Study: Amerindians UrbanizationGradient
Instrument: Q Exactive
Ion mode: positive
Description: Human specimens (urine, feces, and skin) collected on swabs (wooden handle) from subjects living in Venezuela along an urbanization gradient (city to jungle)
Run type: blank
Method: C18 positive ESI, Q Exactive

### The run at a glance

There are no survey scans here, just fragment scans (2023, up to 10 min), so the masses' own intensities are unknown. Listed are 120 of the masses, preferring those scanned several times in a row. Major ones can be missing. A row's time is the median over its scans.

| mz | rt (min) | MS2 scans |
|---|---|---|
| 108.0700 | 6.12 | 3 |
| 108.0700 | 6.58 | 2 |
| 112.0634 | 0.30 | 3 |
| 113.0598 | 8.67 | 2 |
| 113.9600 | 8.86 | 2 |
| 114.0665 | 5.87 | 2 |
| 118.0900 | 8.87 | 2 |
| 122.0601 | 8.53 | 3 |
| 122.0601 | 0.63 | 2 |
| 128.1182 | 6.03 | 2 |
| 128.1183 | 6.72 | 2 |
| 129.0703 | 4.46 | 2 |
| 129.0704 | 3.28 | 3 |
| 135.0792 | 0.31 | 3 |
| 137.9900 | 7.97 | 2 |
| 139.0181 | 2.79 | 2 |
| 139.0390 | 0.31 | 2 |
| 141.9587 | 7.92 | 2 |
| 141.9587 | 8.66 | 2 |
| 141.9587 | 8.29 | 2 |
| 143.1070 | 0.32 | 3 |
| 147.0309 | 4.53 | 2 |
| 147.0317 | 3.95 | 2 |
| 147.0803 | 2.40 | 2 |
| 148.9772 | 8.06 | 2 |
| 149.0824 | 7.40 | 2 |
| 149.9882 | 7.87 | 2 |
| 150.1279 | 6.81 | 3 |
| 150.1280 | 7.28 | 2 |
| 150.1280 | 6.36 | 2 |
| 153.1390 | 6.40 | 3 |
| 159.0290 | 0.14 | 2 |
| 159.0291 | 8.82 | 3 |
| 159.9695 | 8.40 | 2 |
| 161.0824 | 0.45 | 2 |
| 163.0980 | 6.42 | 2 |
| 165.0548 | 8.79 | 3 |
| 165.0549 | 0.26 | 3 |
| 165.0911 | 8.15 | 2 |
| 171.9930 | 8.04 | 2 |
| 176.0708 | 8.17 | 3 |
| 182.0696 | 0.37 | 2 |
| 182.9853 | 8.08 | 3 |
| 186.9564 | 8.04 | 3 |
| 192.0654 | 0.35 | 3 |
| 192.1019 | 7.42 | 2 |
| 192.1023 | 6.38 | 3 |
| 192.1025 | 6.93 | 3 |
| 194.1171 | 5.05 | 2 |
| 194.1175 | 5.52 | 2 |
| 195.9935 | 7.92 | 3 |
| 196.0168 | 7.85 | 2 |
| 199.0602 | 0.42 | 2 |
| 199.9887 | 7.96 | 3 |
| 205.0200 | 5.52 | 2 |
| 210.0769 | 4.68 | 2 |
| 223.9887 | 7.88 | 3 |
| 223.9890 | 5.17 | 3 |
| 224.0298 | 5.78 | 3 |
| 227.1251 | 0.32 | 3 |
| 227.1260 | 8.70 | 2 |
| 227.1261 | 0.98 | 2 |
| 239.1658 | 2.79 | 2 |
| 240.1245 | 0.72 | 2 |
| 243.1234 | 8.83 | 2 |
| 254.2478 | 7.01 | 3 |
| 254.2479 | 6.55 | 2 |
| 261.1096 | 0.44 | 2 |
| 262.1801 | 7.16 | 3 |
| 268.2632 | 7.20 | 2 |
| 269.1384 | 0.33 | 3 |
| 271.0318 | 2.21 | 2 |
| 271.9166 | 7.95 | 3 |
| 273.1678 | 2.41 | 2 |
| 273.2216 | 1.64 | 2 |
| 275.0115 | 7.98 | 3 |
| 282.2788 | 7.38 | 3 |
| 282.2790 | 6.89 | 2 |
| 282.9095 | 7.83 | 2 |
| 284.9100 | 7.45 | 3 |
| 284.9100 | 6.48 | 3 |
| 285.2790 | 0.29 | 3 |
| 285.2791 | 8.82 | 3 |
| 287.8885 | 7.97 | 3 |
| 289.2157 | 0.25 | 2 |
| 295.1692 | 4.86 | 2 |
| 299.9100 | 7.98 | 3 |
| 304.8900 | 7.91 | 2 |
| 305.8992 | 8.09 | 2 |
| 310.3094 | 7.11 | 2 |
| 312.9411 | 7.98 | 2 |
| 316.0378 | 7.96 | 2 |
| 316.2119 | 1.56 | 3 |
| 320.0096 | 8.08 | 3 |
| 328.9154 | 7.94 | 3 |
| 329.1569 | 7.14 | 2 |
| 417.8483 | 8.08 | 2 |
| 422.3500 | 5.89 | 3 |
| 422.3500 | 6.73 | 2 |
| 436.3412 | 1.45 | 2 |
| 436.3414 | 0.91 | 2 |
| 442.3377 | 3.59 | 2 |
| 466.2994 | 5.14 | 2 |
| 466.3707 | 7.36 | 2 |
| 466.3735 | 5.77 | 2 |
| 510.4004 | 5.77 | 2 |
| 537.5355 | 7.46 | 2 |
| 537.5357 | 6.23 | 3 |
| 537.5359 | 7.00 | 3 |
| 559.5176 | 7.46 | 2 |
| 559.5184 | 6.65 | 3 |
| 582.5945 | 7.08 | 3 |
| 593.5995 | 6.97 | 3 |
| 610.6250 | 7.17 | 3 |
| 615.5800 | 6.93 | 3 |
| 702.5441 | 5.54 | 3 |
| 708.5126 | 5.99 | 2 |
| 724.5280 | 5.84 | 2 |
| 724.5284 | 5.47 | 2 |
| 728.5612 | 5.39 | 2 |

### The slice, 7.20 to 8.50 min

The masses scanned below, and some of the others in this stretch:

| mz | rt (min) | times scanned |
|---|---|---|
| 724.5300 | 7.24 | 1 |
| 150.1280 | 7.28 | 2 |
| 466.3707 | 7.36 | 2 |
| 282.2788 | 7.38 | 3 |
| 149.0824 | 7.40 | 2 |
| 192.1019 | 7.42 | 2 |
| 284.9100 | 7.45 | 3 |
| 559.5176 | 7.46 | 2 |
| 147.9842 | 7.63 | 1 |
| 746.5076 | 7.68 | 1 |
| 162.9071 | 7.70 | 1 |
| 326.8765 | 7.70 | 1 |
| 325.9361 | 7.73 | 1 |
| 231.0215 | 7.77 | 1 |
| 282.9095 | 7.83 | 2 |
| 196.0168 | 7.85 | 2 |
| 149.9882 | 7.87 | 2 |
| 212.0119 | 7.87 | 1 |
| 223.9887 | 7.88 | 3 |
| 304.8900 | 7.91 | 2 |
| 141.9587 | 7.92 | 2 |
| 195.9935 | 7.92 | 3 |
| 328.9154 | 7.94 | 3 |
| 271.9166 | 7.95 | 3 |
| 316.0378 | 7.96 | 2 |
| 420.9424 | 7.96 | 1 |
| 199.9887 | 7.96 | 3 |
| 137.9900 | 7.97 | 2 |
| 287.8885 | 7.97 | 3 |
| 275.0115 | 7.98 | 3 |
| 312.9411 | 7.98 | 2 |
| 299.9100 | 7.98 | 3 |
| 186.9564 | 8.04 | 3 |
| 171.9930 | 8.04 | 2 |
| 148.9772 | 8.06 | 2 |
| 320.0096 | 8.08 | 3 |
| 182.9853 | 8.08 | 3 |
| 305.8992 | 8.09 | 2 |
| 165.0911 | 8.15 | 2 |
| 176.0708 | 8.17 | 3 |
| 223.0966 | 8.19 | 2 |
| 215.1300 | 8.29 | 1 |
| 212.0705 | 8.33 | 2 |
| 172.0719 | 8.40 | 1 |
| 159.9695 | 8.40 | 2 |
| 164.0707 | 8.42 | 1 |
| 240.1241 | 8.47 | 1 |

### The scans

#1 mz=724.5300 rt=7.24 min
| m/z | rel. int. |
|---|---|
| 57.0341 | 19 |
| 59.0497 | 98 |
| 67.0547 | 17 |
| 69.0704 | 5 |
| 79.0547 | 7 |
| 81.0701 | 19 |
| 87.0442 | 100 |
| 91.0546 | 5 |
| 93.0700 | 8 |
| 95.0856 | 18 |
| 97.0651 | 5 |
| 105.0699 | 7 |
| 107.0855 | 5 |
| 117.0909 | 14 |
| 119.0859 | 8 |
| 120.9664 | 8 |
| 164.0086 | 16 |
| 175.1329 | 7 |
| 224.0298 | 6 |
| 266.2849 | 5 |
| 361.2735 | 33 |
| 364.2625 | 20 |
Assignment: Ion formula probably C41H75NO7P+. Class: Glycerophospholipids. This scan alone may not settle the call.
Assigned peaks:
  m/z 361.2735 C23H37O3+
  m/z 266.2849 C18H36N+
  m/z 175.1329 C9H19O3+
  m/z 119.0859 C9H11+
  m/z 117.0909 C6H13O2+
  m/z 107.0855 C8H11+
  m/z 105.0699 C8H9+
  m/z 97.0651 C6H9O+
  m/z 95.0856 C7H11+
  m/z 93.0700 C7H9+
  m/z 91.0546 C7H7+
  m/z 87.0442 C4H7O2+
  m/z 81.0701 C6H9+
  m/z 79.0547 C6H7+
  m/z 69.0704 C5H9+
  m/z 67.0547 C5H7+
  m/z 59.0497 C3H7O+
  m/z 57.0341 C3H5O+

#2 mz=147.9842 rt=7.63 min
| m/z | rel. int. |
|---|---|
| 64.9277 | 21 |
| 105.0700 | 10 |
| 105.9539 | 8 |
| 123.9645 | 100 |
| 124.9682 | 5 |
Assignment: Reads as inorganic or metal-containing ion.

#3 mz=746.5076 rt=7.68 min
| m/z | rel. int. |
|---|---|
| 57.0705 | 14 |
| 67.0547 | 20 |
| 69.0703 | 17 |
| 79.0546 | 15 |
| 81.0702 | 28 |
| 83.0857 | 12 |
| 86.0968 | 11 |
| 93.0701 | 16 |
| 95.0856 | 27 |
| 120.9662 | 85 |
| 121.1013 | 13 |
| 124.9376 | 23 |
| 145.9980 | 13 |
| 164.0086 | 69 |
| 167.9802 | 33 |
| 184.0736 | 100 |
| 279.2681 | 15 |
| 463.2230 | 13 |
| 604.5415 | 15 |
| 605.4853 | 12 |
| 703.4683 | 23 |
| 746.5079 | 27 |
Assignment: Ion formula probably C41H74NNaO7P+. Class: Glycerophospholipids.
Assigned peaks:
  m/z 746.5079 precursor
  m/z 703.4683 C39H69NaO7P+ (C2H5N lost)
  m/z 463.2230 C23H37NaO6P+
  m/z 279.2681 C19H35O+
  m/z 164.0086 C2H8NNaO4P+
  m/z 145.9980 C2H6NNaO3P+
  m/z 121.1013 C9H13+
  m/z 95.0856 C7H11+
  m/z 93.0701 C7H9+
  m/z 86.0968 C5H12N+
  m/z 83.0857 C6H11+
  m/z 81.0702 C6H9+
  m/z 79.0546 C6H7+
  m/z 69.0703 C5H9+
  m/z 67.0547 C5H7+
  m/z 57.0705 C4H9+

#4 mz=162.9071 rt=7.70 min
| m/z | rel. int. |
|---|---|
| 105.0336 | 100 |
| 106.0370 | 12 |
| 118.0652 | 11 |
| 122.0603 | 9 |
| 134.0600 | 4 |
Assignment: No confident formula. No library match.

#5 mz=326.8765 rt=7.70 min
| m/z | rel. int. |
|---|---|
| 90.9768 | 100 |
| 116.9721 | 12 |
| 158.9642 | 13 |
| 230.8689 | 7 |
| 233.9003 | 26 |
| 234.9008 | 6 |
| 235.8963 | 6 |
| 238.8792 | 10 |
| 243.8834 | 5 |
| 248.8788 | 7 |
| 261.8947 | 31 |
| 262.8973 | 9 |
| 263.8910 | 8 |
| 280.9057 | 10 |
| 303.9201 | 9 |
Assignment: Reads as inorganic or metal-containing ion.

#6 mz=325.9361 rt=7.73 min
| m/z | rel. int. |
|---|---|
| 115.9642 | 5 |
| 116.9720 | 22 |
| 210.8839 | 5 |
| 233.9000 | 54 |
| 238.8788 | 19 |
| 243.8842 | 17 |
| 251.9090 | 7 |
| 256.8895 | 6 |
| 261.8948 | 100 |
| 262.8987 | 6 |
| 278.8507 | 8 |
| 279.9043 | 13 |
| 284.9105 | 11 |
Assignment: Reads as inorganic or metal-containing ion.

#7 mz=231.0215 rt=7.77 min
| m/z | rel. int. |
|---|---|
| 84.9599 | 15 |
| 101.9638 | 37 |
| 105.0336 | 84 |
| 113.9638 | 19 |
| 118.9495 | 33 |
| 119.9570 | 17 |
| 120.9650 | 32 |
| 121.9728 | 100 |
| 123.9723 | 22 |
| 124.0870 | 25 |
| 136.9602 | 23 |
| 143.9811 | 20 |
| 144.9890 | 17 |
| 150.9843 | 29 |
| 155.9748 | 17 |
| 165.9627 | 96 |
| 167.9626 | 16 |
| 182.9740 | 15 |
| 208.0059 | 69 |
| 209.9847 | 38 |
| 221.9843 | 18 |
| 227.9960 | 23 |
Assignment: Reads as inorganic or metal-containing ion.

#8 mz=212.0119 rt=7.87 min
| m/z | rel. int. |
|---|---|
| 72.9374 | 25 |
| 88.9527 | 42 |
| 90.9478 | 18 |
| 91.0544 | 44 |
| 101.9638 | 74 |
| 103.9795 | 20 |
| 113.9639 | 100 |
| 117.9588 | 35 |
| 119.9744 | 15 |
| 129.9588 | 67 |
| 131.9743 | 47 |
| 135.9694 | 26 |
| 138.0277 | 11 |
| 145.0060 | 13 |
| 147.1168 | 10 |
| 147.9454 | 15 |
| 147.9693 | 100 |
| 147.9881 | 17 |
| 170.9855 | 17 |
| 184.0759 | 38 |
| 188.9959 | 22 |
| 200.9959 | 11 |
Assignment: Reads as inorganic or metal-containing ion.

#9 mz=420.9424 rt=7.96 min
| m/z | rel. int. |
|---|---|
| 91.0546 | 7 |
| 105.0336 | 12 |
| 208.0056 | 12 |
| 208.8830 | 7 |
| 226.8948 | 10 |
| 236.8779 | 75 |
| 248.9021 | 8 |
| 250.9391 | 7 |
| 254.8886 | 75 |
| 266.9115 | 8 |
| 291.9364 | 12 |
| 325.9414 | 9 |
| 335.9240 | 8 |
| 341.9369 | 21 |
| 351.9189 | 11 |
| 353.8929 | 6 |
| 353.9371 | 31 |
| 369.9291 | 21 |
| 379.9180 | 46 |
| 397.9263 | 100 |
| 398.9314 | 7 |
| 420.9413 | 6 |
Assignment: Reads as inorganic or metal-containing ion.

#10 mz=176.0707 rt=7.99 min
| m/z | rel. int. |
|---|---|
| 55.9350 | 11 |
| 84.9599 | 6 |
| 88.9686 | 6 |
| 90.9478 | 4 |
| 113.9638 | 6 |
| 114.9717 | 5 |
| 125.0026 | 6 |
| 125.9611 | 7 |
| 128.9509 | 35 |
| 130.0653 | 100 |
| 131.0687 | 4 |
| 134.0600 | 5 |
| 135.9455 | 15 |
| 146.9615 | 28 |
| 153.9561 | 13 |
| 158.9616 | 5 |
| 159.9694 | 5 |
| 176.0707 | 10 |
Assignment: Likely Indole-3-acetic acid, O=C(O)Cc1c[nH]c2ccccc12 (C10H9NO2, [M+H]+).

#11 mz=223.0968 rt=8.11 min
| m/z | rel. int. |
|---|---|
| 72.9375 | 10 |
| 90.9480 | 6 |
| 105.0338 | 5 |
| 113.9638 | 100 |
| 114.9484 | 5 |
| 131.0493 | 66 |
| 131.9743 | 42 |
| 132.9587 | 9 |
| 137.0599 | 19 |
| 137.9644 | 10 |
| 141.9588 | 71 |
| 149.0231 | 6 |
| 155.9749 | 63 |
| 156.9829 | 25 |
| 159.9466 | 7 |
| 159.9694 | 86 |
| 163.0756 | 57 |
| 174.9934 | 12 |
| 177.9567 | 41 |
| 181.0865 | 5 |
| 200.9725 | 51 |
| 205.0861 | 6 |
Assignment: C12H15O4+; most likely C12H14O4 as [M+H]+. No structure assigned. Much of the strong signal is not assigned to this ion.

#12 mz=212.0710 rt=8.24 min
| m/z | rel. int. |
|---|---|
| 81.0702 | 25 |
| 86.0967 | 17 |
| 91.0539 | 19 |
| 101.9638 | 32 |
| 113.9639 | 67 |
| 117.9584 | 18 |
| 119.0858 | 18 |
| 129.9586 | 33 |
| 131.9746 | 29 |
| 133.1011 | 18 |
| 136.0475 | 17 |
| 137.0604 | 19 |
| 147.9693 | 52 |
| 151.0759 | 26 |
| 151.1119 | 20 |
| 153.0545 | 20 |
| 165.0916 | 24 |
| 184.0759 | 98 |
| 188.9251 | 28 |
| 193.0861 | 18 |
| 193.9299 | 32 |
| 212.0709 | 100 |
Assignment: Mass differences fit CO to 184.0759. Fragments with one fitting formula: 133.1011 C10H13+, 91.0539 C7H7+. No confident formula. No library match.

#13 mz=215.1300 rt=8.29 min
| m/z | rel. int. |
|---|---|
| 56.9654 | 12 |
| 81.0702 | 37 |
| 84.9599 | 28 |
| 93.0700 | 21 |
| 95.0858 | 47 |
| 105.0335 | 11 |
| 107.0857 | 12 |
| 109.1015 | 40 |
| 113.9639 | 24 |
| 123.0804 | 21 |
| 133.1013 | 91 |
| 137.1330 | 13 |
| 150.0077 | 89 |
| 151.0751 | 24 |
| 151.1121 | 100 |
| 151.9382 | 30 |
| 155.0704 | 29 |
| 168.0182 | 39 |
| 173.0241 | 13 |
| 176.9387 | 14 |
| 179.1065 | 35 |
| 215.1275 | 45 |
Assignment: Fragments with one fitting formula: 151.1121 C10H15O+, 137.1330 C10H17+, 109.1015 C8H13+, 107.0857 C8H11+, 95.0858 C7H11+, 93.0700 C7H9+, 81.0702 C6H9+. No confident formula. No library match.

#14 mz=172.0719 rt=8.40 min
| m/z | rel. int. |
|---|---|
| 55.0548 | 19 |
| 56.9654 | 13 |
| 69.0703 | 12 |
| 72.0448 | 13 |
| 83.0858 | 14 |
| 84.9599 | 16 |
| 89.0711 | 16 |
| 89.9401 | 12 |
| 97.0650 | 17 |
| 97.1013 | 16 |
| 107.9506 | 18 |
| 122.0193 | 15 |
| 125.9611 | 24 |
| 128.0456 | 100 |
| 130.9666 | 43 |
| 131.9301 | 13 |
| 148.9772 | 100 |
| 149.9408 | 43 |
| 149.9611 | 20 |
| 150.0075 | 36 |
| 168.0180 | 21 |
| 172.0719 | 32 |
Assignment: Ion formula C6H10N3O3+; adduct and structure open. Much of the strong signal is not assigned to this ion.

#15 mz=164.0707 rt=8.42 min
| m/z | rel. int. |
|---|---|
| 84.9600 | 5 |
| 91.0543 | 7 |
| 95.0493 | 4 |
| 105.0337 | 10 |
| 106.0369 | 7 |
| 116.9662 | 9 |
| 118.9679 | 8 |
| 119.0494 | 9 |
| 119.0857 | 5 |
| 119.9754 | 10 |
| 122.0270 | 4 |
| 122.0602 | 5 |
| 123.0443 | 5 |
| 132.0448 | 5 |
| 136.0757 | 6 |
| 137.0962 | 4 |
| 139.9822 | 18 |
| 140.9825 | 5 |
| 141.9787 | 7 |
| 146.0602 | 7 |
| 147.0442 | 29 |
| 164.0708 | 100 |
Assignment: C9H10NO2+; most likely C9H9NO2 as [M+H]+. No structure assigned.

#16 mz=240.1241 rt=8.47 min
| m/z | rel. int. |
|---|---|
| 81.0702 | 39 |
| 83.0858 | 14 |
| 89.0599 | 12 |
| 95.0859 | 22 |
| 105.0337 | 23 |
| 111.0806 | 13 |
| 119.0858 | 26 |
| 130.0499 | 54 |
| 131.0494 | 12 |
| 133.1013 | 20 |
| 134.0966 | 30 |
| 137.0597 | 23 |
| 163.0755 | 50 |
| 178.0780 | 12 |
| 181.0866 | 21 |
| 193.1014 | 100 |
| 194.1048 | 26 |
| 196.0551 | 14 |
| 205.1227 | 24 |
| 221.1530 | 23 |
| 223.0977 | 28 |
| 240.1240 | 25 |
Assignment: Ion formula probably C12H18NO4+. Another ion of the same compound would help confirm this.
Assigned peaks:
  m/z 240.1240 precursor
  m/z 223.0977 C12H15O4+ (NH3 lost)
  m/z 181.0866 C10H13O3+ (C2H5NO lost)
  m/z 163.0755 C10H11O2+ (C2H7NO2 lost)
  m/z 137.0597 C8H9O2+ (C4H9NO2 lost)
  m/z 134.0966 C9H12N+ (C3H6O4 lost)
  m/z 133.1013 C10H13+ (C2H5NO4 lost)
  m/z 131.0494 C9H7O+
  m/z 130.0499 C5H8NO3+ (C7H10O lost)
  m/z 119.0858 C9H11+ (C3H7NO4 lost)
  m/z 111.0806 C7H11O+ (C5H7NO3 lost)
  m/z 105.0337 C7H5O+ (C5H13NO3 lost)
  m/z 95.0859 C7H11+ (C5H7NO4 lost)
  m/z 89.0599 C4H9O2+ (C8H9NO2 lost)
  m/z 83.0858 C6H11+ (C6H7NO4 lost)
  m/z 81.0702 C6H9+ (C6H9NO4 lost)

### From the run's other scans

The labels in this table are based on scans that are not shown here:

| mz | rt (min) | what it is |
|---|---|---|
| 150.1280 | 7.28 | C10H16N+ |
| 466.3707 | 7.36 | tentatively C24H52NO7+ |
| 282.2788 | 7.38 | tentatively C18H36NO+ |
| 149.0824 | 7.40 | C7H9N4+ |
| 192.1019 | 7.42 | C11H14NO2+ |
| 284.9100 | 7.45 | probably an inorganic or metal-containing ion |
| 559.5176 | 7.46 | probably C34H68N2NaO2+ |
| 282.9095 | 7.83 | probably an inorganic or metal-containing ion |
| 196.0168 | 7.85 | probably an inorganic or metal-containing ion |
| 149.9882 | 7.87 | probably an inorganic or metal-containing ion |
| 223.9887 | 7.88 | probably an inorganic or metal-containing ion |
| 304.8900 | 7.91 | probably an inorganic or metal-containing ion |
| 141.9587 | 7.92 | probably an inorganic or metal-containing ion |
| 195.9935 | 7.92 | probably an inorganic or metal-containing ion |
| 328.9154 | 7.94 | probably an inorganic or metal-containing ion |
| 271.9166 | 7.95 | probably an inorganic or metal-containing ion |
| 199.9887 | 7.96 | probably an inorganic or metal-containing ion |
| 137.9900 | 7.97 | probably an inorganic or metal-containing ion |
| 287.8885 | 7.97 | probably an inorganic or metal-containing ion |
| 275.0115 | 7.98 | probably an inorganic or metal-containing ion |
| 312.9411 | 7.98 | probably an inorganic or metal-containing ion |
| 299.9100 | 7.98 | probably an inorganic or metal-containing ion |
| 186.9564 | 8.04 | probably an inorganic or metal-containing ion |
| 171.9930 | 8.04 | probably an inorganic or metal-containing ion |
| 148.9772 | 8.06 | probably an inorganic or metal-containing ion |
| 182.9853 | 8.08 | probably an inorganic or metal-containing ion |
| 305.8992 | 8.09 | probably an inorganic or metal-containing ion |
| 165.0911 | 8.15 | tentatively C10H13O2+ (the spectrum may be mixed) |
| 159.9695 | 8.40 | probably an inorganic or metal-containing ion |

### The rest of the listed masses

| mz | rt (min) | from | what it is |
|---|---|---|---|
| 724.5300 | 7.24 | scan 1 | tentatively C41H75NO7P+ |
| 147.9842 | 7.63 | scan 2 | probably an inorganic or metal-containing ion |
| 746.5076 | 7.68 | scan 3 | tentatively C41H74NNaO7P+ |
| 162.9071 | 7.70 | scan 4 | unknown |
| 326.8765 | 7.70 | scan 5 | probably an inorganic or metal-containing ion |
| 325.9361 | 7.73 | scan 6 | probably an inorganic or metal-containing ion |
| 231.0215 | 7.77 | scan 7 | probably an inorganic or metal-containing ion |
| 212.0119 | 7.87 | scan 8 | probably an inorganic or metal-containing ion |
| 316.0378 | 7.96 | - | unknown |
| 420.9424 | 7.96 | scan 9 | probably an inorganic or metal-containing ion |
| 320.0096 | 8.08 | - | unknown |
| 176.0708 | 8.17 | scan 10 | likely Indole-3-acetic acid, C10H9NO2 [M+H]+ |
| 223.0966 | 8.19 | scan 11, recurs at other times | probably C12H14O4 [M+H]+ (the spectrum may be mixed) (perhaps background, or a peak's tail) |
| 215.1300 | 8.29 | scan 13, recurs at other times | unknown (perhaps background, or a peak's tail) |
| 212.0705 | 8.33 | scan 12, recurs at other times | unknown (perhaps background, or a peak's tail) |
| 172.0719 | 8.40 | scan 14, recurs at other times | probably C6H10N3O3+ (the spectrum may be mixed) (perhaps background, or a peak's tail) |
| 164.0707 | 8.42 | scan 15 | probably C9H9NO2 [M+H]+ |
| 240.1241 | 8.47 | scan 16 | tentatively C12H18NO4+ |